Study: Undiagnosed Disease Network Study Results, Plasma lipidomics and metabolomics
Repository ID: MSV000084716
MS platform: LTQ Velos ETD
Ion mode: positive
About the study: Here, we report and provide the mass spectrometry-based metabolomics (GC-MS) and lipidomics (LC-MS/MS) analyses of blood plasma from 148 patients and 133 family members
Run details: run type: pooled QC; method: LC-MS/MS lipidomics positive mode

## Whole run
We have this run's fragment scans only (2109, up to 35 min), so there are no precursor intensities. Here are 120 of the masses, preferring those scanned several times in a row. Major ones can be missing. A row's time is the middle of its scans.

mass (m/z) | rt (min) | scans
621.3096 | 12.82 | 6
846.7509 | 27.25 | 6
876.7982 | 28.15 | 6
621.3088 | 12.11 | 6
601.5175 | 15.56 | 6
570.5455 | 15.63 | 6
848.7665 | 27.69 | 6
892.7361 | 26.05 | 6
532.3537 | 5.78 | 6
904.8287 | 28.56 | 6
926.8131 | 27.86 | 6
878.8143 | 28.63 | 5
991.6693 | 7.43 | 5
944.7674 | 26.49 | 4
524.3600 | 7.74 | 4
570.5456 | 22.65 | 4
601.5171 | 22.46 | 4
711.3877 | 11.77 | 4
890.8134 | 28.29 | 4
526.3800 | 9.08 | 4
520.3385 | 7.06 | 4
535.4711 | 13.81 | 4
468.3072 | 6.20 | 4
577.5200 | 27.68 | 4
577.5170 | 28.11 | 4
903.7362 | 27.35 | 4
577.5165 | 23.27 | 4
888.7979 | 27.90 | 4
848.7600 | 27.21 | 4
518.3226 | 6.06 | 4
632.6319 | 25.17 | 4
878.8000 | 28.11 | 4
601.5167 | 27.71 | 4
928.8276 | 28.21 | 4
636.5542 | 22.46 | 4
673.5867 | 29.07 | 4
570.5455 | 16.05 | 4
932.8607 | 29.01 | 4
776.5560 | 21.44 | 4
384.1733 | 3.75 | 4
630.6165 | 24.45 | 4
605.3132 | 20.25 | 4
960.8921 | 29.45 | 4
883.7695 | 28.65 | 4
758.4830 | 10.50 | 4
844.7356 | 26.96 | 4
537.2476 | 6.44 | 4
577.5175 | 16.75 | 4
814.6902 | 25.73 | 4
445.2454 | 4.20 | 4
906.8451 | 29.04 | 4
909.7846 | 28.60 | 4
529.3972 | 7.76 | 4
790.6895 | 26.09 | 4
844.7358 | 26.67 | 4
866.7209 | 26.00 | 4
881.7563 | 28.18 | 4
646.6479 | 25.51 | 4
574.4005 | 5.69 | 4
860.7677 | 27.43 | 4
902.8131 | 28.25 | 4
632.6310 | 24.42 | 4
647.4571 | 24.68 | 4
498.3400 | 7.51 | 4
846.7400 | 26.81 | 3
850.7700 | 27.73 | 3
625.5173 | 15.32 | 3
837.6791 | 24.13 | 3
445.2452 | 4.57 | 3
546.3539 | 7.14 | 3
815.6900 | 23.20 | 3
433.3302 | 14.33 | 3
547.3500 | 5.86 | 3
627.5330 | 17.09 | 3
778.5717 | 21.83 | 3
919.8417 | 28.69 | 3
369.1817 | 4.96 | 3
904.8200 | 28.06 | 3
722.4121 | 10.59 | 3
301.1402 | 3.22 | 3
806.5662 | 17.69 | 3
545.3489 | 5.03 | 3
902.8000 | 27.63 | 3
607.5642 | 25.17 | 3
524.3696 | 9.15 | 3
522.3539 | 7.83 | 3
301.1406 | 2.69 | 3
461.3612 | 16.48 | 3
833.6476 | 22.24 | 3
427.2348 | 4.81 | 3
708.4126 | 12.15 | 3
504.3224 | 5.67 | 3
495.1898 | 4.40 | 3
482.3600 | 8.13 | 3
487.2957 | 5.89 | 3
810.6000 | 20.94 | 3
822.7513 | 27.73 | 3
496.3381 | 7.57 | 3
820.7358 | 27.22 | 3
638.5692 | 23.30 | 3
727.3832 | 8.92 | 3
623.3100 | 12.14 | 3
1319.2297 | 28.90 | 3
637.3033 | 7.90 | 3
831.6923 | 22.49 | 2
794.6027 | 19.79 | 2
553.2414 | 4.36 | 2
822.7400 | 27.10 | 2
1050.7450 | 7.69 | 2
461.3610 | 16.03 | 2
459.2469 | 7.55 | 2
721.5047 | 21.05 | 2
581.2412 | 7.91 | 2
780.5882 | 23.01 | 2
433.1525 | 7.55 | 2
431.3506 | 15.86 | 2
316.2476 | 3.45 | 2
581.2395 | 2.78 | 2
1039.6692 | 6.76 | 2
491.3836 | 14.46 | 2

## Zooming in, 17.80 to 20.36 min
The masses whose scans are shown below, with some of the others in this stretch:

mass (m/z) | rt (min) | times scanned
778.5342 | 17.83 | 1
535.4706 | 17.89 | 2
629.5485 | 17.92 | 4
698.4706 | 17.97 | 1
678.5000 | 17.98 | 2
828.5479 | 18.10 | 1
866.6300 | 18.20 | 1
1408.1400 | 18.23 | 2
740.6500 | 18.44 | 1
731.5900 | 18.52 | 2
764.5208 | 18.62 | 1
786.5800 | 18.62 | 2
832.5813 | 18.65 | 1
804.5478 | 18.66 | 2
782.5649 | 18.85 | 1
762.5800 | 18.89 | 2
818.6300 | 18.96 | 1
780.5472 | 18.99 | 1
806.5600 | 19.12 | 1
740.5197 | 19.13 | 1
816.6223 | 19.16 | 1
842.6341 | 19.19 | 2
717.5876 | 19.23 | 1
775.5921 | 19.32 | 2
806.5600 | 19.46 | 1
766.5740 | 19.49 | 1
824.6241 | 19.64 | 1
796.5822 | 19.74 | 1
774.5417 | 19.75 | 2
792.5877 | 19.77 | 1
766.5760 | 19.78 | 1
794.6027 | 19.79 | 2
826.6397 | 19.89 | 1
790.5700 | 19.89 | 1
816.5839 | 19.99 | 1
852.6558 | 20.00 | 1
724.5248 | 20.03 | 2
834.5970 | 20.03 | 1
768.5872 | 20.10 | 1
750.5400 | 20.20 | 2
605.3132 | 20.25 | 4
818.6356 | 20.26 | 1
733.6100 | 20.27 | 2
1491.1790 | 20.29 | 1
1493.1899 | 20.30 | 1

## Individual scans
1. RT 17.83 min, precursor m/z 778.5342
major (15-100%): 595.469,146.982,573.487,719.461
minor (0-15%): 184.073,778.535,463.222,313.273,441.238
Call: Ion formula probably C42H78NNaO8P+.
Peaks: 778.535 C42H78NNaO8P+ (precursor); 719.461 C39H69NaO8P+ (loss of C3H9N); 573.487 C37H65O4+; 463.222 C23H37NaO6P+; 313.273 C19H37O3+; 146.982 C2H5NaO4P+

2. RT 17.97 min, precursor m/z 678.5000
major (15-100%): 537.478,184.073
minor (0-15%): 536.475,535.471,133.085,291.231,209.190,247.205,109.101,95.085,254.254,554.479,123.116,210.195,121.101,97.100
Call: Reads as inorganic or metal-containing ion. A better scan would help confirm this.

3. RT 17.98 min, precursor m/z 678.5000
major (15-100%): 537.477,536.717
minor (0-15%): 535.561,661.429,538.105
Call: Reads as inorganic or metal-containing ion. A better scan would help confirm this.

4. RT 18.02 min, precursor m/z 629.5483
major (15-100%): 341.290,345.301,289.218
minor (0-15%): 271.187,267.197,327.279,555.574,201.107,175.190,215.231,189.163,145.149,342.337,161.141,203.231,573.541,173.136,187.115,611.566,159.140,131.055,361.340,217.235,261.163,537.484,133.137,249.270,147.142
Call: Ion formula probably C41H73O4+.

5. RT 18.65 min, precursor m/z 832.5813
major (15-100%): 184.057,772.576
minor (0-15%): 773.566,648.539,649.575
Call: Ion formula probably C48H83NO8P+. A better scan would help confirm this.

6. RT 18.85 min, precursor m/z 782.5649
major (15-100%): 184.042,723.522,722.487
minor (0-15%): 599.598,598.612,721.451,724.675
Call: Ion formula probably C44H81NO8P+. A better scan would help confirm this.

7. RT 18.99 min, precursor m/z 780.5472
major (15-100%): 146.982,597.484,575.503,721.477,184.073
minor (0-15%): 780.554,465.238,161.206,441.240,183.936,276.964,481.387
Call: Likely formula C42H80NO8P ([M+Na]+, ion C42H80NNaO8P+).
Peaks: 780.554 C42H80NNaO8P+ (precursor); 721.477 C39H71NaO8P+ (loss of C3H9N); 575.503 C37H67O4+; 465.238 C23H39NaO6P+; 146.982 C2H5NaO4P+

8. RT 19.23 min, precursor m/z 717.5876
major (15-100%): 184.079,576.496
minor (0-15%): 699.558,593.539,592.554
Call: Composition C40H82N2O6P+; not identified further. Much of the strong signal is not assigned to this ion.

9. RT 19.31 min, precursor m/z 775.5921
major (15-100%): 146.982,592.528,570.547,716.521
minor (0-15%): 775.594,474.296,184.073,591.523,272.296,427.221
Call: Ion formula probably C42H84N2O8P+. Class: Glycerophospholipids. A better scan would help confirm this.
Peaks: 775.594 C42H84N2O8P+ (precursor); 716.521 C39H75NO8P+ (loss of C3H9N); 592.528 C37H70NO4+; 474.296 C24H45NO6P+; 184.073 C5H15NO4P+

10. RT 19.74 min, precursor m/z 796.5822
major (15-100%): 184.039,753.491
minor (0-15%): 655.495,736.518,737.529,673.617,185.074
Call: Likely formula C45H82NO8P ([M+H]+, ion C45H83NO8P+). Class: Glycerophospholipids. A better scan would help confirm this.
Peaks: 655.495 C37H70NO6P+•; 184.039 C11H6NO2+

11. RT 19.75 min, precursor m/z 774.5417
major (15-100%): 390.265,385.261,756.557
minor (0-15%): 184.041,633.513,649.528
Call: Ion formula probably C45H77NO7P+.
Peaks: 390.265 C23H36NO4+; 385.261 C24H35NO3+•

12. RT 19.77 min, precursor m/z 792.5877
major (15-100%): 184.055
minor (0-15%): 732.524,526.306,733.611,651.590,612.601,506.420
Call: Ion formula probably C46H83NO7P+. A better scan would help confirm this. Much of the strong signal is not assigned to this ion.

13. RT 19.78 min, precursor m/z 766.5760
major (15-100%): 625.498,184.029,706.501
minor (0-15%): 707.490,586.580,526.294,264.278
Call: Ion formula probably C44H81NO7P+. A better scan would help confirm this.

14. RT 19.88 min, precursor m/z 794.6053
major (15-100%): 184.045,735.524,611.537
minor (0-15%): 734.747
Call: Ion formula probably C46H85NO7P+. A better scan would help confirm this.

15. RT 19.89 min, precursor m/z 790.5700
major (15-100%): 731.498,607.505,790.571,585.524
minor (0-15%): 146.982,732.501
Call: Likely formula C44H82NO7P ([M+Na]+, ion C44H82NNaO7P+).
Peaks: 790.571 C44H82NNaO7P+ (precursor); 731.498 C41H73NaO7P+ (loss of C3H9N); 585.524 C39H69O3+; 146.982 C2H5NaO4P+

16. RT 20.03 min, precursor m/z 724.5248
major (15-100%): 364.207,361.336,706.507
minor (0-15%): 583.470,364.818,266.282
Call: Ion formula probably C41H75NO7P+. A better scan would help confirm this.

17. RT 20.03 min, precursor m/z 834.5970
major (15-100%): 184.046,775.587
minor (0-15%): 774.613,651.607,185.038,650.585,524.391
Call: Ion formula probably C48H85NO8P+. A better scan would help confirm this.

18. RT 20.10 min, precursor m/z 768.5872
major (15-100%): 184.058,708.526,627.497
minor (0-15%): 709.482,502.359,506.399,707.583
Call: Ion formula probably C44H83NO7P+.

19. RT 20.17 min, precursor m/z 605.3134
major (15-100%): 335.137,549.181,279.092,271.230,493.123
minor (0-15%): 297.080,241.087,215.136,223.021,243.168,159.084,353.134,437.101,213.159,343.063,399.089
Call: Composition C33H51O6P2+; not identified further. A better scan would help confirm this.

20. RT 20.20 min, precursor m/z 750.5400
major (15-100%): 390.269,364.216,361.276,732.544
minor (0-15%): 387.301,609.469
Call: Ion formula probably C43H77NO7P+.
Peaks: 387.301 C22H44O3P+; 364.216 C21H33O3P+•; 361.276 C26H35N+•

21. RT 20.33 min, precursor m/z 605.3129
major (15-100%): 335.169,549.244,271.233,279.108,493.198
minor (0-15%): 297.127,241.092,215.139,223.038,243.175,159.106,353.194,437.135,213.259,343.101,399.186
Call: Composition C33H51O6P2+; not identified further. A better scan would help confirm this.

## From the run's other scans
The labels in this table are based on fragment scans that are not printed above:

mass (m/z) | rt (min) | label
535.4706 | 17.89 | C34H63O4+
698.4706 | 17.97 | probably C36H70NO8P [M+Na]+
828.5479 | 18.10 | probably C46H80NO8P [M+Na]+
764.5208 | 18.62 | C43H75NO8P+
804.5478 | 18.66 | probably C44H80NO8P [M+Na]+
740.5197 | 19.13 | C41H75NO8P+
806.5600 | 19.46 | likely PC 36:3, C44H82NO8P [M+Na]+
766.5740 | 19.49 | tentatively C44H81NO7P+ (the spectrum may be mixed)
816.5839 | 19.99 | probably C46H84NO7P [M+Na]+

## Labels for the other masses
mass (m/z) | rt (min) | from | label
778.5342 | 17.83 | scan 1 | tentatively C42H78NNaO8P+
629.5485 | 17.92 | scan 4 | tentatively C41H73O4+
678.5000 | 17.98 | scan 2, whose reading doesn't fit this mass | unassigned
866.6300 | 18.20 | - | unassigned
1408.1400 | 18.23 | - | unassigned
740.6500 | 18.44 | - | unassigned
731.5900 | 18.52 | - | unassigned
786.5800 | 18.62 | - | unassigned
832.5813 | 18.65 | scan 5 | tentatively C48H83NO8P+
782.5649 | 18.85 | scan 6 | tentatively C44H81NO8P+
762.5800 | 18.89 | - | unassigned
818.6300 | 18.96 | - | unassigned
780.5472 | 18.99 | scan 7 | probably C42H80NO8P [M+Na]+
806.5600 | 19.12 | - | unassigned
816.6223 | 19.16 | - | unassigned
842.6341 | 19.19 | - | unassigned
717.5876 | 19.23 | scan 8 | probably C40H82N2O6P+ (the spectrum may be mixed)
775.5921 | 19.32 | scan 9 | tentatively C42H84N2O8P+
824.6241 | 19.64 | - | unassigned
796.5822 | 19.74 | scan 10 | probably C45H82NO8P [M+H]+
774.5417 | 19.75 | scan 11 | tentatively C45H77NO7P+
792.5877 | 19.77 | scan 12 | tentatively C46H83NO7P+ (the spectrum may be mixed)
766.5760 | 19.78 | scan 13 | tentatively C44H81NO7P+
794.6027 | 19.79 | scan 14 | tentatively C46H85NO7P+
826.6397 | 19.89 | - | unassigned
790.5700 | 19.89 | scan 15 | probably C44H82NO7P [M+Na]+
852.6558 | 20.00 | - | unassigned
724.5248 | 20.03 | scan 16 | tentatively C41H75NO7P+
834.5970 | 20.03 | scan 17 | tentatively C48H85NO8P+
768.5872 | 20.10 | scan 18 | tentatively C44H83NO7P+
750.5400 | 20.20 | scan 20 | tentatively C43H77NO7P+
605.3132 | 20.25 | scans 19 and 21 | probably C33H51O6P2+
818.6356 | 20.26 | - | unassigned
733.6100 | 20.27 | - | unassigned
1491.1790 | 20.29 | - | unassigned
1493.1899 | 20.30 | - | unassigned